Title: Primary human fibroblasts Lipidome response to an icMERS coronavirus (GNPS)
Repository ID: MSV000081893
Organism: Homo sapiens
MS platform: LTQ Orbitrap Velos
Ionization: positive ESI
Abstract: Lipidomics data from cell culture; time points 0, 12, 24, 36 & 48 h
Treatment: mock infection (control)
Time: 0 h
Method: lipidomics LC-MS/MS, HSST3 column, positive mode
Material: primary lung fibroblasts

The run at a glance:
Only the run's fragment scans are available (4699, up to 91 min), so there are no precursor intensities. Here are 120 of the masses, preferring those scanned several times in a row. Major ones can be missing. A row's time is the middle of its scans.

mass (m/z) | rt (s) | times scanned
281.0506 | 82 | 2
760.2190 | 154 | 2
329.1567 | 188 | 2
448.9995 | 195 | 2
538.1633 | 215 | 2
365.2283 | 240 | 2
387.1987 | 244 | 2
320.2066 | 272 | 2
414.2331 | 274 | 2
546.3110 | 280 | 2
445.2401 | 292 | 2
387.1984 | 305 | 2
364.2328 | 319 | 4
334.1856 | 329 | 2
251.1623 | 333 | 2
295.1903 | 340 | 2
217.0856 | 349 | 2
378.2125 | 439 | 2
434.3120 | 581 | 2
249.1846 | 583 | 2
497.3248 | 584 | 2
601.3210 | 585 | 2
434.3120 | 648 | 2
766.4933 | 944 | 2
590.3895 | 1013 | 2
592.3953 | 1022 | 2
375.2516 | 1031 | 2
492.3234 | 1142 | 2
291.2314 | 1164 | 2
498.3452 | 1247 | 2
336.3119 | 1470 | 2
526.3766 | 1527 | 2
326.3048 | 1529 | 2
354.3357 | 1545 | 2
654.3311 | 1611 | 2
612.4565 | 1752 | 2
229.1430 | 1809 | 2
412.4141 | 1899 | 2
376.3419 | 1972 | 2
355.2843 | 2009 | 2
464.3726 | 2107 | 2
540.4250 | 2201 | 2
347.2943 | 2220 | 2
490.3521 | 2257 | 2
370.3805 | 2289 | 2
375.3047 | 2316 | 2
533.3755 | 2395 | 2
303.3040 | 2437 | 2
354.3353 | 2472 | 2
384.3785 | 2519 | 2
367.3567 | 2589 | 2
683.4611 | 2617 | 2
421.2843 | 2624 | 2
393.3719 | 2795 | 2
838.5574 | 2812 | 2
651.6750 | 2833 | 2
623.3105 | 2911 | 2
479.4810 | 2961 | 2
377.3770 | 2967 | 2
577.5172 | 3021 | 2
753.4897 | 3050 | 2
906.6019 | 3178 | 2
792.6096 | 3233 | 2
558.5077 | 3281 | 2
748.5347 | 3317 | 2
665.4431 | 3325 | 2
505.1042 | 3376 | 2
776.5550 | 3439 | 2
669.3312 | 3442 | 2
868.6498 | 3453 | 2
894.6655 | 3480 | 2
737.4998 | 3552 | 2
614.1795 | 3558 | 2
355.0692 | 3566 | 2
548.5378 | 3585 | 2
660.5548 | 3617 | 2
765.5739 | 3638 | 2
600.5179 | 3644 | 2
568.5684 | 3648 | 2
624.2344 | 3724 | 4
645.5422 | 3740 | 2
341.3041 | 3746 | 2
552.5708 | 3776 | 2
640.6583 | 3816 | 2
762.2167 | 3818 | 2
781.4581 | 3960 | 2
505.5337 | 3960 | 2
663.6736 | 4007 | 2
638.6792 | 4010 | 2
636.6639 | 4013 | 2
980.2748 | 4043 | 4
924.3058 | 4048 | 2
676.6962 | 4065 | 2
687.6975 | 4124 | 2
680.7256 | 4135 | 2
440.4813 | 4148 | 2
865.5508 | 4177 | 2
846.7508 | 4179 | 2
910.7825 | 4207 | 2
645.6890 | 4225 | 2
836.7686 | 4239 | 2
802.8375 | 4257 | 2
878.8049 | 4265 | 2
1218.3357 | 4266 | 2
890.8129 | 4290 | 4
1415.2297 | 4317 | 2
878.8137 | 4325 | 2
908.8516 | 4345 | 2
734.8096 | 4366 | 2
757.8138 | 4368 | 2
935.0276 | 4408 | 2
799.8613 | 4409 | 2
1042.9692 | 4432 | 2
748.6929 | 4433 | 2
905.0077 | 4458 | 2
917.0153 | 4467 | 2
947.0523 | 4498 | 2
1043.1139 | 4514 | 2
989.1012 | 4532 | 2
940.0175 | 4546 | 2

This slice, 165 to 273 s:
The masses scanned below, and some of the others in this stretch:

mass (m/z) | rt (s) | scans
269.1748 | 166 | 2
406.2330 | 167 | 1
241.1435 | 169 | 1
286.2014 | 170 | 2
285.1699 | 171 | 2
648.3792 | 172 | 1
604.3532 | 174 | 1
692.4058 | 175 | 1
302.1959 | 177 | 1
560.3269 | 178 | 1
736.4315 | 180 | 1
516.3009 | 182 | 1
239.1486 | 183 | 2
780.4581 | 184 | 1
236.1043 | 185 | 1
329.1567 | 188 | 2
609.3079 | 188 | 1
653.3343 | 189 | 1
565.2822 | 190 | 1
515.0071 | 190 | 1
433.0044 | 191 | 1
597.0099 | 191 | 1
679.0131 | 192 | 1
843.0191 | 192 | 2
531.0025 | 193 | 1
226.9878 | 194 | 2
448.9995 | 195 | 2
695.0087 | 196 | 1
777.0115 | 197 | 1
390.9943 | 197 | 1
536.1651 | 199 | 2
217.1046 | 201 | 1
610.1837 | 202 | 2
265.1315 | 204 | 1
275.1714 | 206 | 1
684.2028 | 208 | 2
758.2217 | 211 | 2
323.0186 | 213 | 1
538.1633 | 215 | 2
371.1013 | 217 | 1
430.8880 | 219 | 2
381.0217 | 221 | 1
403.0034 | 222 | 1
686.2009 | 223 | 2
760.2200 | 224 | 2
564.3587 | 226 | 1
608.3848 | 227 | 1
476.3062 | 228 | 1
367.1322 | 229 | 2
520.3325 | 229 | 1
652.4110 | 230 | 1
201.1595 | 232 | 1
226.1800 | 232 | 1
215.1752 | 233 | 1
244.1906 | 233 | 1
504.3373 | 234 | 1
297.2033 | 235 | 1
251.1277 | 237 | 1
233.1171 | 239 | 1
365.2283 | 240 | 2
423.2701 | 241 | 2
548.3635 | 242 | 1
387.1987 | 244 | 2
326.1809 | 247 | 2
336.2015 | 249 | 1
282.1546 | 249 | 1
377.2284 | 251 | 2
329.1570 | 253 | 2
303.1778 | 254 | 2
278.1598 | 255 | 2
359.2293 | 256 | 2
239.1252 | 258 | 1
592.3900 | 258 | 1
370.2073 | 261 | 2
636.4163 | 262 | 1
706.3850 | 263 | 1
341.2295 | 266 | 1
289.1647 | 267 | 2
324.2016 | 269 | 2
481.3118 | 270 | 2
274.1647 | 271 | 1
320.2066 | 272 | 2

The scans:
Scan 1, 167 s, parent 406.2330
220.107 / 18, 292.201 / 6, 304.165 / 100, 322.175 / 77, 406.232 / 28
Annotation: Ranked ion formulas (unconfirmed): C21H32N3O5+, score 0.58. The first would be C21H31N3O5 as [M+H]+.

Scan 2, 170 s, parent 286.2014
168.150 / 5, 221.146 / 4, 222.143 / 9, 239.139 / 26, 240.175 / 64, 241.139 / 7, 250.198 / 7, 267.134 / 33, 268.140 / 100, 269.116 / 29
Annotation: Tentative composition C15H28NO4+. A better scan would help confirm this. Much of the strong signal is not assigned to this ion.

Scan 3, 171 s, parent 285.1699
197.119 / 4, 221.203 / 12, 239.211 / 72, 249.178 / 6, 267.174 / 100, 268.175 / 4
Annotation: Ion formula C15H25O5+; adduct and structure open. A better scan would help confirm this. Much of the strong signal is not assigned to this ion.

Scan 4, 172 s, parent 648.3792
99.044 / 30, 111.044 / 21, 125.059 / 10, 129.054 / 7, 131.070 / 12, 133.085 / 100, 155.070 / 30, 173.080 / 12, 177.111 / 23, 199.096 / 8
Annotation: C28H58NO15+; most likely C28H54O15 as [M+NH4]+. No structure assigned. Estimated probability 0.78.

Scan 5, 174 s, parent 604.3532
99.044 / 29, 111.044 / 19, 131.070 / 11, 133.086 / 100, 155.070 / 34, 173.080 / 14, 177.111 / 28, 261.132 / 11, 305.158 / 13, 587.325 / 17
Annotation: C26H54NO14+; most likely C26H50O14 as [M+NH4]+. No structure assigned. Estimated probability 0.78.

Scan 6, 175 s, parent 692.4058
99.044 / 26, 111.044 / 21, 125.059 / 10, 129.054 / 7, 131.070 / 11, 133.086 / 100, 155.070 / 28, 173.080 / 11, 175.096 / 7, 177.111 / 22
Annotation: Tentative composition C30H62NO16+. Estimated probability 0.52.

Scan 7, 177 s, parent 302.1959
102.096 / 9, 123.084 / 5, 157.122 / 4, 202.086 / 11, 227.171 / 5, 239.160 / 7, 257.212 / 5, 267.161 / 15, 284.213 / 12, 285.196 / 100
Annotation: Tentative composition C15H28NO5+.

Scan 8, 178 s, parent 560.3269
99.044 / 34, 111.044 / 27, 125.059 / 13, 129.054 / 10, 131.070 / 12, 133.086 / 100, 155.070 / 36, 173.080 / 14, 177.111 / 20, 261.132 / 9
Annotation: C24H50NO13+; most likely C24H46O13 as [M+NH4]+. No structure assigned. Estimated probability 0.81.

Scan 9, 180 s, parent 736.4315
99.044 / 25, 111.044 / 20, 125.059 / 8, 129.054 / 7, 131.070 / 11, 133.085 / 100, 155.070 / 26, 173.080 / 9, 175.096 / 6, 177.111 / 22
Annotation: Tentative composition C32H66NO17+. Estimated probability 0.57.

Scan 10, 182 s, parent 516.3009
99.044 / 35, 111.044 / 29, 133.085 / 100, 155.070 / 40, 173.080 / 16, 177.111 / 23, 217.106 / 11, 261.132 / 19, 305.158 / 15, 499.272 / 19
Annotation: C22H46NO12+; most likely C22H42O12 as [M+NH4]+. No structure assigned. Estimated probability 0.81.
Candidates for C22H42O12 [M+NH4]+, with the chance of each:
- OCCOCCOCCOCCOC1COC2C(OCCOCCOCCOCCO)COC12, p=11%
- O=C(CCCCC(=O)OCCOCCOCCOCCO)OCCOCCOCCOCCO, p=5%
- not listed, p=84%

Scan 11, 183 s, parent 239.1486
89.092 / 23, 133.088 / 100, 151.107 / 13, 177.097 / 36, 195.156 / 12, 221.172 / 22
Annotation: Ion formula C10H23O6+; adduct and structure open. A better scan would help confirm this. Much of the strong signal is not assigned to this ion.

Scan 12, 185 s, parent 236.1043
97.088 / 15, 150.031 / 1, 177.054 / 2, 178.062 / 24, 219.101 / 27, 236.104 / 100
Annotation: Ranked ion formulas (unconfirmed): C9H19NO4P+, score 0.16; C14H15NNaO+, score 0.09.

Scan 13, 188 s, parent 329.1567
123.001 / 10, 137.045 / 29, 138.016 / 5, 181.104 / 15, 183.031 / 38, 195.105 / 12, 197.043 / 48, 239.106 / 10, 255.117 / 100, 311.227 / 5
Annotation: Tentative composition C14H26NaO7+. A better scan would help confirm this. Much of the strong signal is not assigned to this ion.

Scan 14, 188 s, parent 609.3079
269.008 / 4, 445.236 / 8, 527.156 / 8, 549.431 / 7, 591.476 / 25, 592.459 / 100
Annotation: Tentative composition C26H50NaO14+. This ion alone may not settle the call.

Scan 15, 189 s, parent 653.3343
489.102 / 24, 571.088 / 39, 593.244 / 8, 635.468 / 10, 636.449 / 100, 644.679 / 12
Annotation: Tentative composition C28H54NaO15+. This ion alone may not settle the call.

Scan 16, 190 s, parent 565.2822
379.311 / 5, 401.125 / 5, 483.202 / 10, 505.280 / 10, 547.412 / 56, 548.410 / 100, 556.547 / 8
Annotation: Tentative composition C24H46NaO13+. This ion alone may not settle the call.

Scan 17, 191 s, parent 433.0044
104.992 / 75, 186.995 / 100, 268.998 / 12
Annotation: Probably not a sample metabolite as such: salt cluster ion, C10H15O10Na6+. Estimated probability 0.87.

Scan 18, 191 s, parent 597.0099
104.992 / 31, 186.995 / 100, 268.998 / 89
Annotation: Probably not a sample metabolite as such: salt cluster ion, C14H21O14Na8+. Estimated probability 0.94.

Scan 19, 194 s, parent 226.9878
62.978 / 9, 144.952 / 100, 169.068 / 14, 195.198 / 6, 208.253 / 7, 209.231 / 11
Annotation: Probably not a sample metabolite as such: salt cluster ion, C4H7O5Na4+. A better scan would help confirm this. Estimated probability 0.95.

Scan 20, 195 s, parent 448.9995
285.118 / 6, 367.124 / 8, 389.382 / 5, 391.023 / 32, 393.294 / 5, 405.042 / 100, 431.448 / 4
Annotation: Likely inorganic or metal-containing ion. A better scan would help confirm this. Estimated probability 0.78.

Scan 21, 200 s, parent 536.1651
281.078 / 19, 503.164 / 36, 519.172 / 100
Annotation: Likely siloxane background ion. A better scan would help confirm this. Estimated probability 0.93.

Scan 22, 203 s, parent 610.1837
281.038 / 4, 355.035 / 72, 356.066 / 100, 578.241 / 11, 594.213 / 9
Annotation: Likely siloxane background ion. A better scan would help confirm this. Estimated probability 0.93.

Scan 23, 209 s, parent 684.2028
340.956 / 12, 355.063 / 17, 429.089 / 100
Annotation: Likely siloxane background ion. A better scan would help confirm this. Estimated probability 0.93.

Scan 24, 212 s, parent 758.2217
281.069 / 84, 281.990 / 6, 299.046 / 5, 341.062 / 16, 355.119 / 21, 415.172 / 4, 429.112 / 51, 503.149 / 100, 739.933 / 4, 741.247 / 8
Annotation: Likely siloxane background ion. A better scan would help confirm this. Estimated probability 0.93.

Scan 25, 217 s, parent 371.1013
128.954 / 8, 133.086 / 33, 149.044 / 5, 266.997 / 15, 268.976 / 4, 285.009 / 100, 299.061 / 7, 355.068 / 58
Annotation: Likely siloxane background ion. A better scan would help confirm this. Estimated probability 0.93.

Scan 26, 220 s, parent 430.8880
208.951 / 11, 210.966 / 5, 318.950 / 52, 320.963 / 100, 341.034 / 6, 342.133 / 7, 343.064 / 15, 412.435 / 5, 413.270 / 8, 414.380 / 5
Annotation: Likely inorganic or metal-containing ion. A better scan would help confirm this. Estimated probability 0.78.

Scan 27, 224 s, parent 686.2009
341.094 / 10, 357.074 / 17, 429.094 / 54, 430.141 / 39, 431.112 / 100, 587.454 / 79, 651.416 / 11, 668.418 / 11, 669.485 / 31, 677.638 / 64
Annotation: Likely siloxane background ion. A better scan would help confirm this. Estimated probability 0.93.

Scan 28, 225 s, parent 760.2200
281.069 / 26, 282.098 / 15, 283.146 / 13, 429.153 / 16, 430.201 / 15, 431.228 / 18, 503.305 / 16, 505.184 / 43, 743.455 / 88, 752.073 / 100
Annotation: Likely siloxane background ion. A better scan would help confirm this. Estimated probability 0.93.

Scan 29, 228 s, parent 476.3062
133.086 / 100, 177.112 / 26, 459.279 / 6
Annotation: Likely decaethylene glycol, OCCOCCOCCOCCOCCOCCOCCOCCOCCOCCO (C20H42O11, [M+NH4]+). Estimated probability 0.87.
Candidates for C20H42O11 [M+NH4]+, with the chance of each:
- decaethylene glycol, OCCOCCOCCOCCOCCOCCOCCOCCOCCOCCO, p=87%
- not listed, p=13%

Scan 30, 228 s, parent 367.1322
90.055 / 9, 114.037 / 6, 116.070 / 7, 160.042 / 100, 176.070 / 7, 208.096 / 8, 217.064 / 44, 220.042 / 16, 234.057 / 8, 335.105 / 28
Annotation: Tentatively COC(=O)C(NC(=O)Cc1ccccc1)C1NC(C(=O)O)C(C)(C)S1 or a related isomer (C17H22N2O5S, [M+H]+). Estimated probability 0.52.
Candidates for C17H22N2O5S [M+H]+, with the chance of each:
- COC(=O)C(NC(=O)Cc1ccccc1)C1NC(C(=O)O)C(C)(C)S1, p=42%
- not listed, p=58%

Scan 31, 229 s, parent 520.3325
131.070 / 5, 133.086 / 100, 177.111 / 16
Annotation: Likely undecaethylene glycol, OCCOCCOCCOCCOCCOCCOCCOCCOCCOCCOCCO (C22H46O12, [M+NH4]+). Estimated probability 0.87.
Candidates for C22H46O12 [M+NH4]+, with the chance of each:
- undecaethylene glycol, OCCOCCOCCOCCOCCOCCOCCOCCOCCOCCOCCO, p=87%
- not listed, p=13%

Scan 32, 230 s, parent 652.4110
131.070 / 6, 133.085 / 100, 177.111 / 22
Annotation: Likely HO-PEG14-OH, OCCOCCOCCOCCOCCOCCOCCOCCOCCOCCOCCOCCOCCOCCO (C28H58O15, [M+NH4]+). Estimated probability 0.82.
Candidates for C28H58O15 [M+NH4]+, with the chance of each:
- HO-PEG14-OH, OCCOCCOCCOCCOCCOCCOCCOCCOCCOCCOCCOCCOCCOCCO, p=82%
- not listed, p=18%

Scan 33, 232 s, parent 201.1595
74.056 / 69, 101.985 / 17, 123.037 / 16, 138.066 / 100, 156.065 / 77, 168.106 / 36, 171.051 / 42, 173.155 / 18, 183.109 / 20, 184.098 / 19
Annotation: Tentative composition C10H21N2O2+. A better scan would help confirm this. Much of the strong signal is not assigned to this ion.

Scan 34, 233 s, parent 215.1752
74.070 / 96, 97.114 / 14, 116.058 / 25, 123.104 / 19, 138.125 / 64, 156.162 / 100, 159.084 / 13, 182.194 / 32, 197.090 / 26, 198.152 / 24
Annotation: Tentative composition C11H23N2O2+. Much of the strong signal is not assigned to this ion.

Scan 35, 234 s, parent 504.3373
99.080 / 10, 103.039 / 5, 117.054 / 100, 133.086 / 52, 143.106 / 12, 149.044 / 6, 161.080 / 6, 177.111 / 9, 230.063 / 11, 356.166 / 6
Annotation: C22H50NO11+; most likely C22H46O11 as [M+NH4]+. No structure assigned. Estimated probability 0.84.
Candidates for C22H46O11 [M+NH4]+, with the chance of each:
- OCCOCCOCCOCCOCCCCOCCOCCOCCOCCOCCO, p=5%
- CCOCCOCCOCCOCCOCCOCCOCCOCCOCCOCCO, p=5%
- CCCCOC(O)COCCOCCOCCOCCOCCOCCOCCOCCO, p=4%
- not listed, p=86%

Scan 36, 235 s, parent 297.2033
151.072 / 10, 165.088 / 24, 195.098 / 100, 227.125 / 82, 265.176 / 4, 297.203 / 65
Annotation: Ranked ion formulas (unconfirmed): C15H30NaO4+, score 0.12.

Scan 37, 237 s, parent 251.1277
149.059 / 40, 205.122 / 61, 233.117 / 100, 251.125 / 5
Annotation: C14H19O4+; most likely C14H18O4 as [M+H]+. No structure assigned. Estimated probability 1.00.
Candidates for C14H18O4 [M+H]+, with the chance of each:
- 5-(4-ethoxyphenyl)-3-methyl-5-oxopentanoic acid, CCOc1ccc(C(=O)CC(C)CC(=O)O)cc1, p=22%
- 6-(4-ethoxyphenyl)-6-oxohexanoic acid, CCOc1ccc(C(=O)CCCCC(=O)O)cc1, p=17%
- not listed, p=61%

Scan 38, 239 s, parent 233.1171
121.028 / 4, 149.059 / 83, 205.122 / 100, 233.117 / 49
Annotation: Appears at about the same time as scan 37, and together they fit one molecule, C14H18O4, as [M+H]+ there and [M+H-H2O]+ here. The ion is then C14H17O3+.

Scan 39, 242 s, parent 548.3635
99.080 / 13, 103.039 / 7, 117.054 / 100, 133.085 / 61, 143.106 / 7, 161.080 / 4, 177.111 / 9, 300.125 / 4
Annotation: Low-mass fragments fit 117.054 C5H9O3+, 103.039 C4H7O3+.

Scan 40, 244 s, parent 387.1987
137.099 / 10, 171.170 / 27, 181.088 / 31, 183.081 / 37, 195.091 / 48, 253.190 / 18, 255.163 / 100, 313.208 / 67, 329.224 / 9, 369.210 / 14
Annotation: Tentative composition C17H32NaO8+. A better scan would help confirm this. Much of the strong signal is not assigned to this ion.

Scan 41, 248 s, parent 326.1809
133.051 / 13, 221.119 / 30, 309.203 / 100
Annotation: Ion formula C13H28NO8+; adduct and structure open. A better scan would help confirm this. Much of the strong signal is not assigned to this ion.

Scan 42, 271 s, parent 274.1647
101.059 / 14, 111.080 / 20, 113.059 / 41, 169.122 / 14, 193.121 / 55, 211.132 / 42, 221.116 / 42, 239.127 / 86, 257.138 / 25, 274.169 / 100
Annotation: Ion formula C13H24NO5+; adduct and structure open. Estimated probability 1.00.

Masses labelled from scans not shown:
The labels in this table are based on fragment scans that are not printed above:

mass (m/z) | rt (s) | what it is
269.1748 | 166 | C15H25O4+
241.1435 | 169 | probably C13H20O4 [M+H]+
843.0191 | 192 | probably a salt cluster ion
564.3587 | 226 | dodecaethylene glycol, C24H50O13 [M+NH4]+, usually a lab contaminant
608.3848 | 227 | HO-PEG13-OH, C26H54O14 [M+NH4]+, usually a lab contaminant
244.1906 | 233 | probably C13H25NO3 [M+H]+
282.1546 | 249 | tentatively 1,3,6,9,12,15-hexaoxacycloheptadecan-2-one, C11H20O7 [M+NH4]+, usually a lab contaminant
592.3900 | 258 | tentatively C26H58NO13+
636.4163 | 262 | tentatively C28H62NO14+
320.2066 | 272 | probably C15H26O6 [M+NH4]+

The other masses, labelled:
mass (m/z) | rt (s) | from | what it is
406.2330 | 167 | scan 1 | not assigned
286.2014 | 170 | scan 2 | tentatively C15H28NO4+ (the spectrum may be mixed)
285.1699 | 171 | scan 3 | probably C15H25O5+ (the spectrum may be mixed)
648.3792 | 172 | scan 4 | probably C28H54O15 [M+NH4]+
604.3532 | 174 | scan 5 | probably C26H50O14 [M+NH4]+
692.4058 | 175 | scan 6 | tentatively C30H62NO16+
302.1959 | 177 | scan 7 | tentatively C15H28NO5+
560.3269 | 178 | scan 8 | probably C24H46O13 [M+NH4]+
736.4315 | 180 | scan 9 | tentatively C32H66NO17+
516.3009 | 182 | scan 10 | probably C22H42O12 [M+NH4]+
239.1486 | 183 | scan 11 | probably C10H23O6+ (the spectrum may be mixed)
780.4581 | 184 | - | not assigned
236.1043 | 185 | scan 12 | not assigned
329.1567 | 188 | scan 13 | tentatively C14H26NaO7+ (the spectrum may be mixed)
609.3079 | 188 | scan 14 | tentatively C26H50NaO14+
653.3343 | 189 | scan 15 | tentatively C28H54NaO15+
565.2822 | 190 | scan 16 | tentatively C24H46NaO13+
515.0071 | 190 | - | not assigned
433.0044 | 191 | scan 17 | probably a salt cluster ion
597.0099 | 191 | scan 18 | probably a salt cluster ion
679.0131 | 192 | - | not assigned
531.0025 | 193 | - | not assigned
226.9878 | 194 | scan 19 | probably a salt cluster ion
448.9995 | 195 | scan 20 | probably an inorganic or metal-containing ion
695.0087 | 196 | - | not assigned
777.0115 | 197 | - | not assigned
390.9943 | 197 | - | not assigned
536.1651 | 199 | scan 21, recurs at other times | probably a siloxane background ion (perhaps background, or a peak's tail)
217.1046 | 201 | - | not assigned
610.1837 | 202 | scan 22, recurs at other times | probably a siloxane background ion (perhaps background, or a peak's tail)
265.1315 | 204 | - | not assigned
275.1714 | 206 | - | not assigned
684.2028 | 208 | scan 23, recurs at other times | probably a siloxane background ion (perhaps background, or a peak's tail)
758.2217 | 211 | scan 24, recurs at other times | probably a siloxane background ion (perhaps background, or a peak's tail)
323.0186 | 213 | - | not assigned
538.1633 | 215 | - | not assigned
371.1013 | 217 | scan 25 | probably a siloxane background ion
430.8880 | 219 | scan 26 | probably an inorganic or metal-containing ion
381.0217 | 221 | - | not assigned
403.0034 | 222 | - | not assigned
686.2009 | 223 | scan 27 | probably a siloxane background ion
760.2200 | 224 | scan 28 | probably a siloxane background ion
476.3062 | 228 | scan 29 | likely decaethylene glycol, C20H42O11 [M+NH4]+, usually a lab contaminant
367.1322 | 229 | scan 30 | tentatively COC(=O)C(NC(=O)Cc1ccccc1)C1NC(C(=O)O)C(C)(C)S1 or an isomer, C17H22N2O5S [M+H]+
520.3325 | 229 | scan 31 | likely undecaethylene glycol, C22H46O12 [M+NH4]+, usually a lab contaminant
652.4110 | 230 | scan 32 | likely HO-PEG14-OH, C28H58O15 [M+NH4]+, usually a lab contaminant
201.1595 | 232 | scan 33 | tentatively C10H21N2O2+ (the spectrum may be mixed)
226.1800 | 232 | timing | probably [M+H-H2O]+ of the molecule that gives 244.1906 (C13H25NO3)
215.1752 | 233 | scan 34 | tentatively C11H23N2O2+ (the spectrum may be mixed)
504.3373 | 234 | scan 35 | probably C22H46O11 [M+NH4]+
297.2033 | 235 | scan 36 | not assigned
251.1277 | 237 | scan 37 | probably C14H18O4 [M+H]+
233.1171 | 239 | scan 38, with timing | probably [M+H-H2O]+ of the molecule that gives 251.1277 (C14H18O4)
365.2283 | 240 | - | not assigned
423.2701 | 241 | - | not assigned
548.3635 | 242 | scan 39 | not assigned
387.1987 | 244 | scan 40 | tentatively C17H32NaO8+ (the spectrum may be mixed)
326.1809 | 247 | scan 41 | probably C13H28NO8+ (the spectrum may be mixed)
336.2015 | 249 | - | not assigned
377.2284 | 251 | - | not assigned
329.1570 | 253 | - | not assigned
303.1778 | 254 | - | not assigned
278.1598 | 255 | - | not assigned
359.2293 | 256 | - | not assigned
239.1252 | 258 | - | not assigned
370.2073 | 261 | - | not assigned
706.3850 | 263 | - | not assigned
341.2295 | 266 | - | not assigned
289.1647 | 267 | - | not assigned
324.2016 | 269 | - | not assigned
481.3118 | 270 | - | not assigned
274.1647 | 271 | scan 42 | C13H24NO5+

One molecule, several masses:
- At 233 s, 2 masses probably come from one molecule, C13H25NO3: 244.1906 [M+H]+ and 226.1800 [M+H-H2O]+.
- At 237 s, 2 masses probably come from one molecule, C14H18O4: 251.1277 [M+H]+ and 233.1171 [M+H-H2O]+.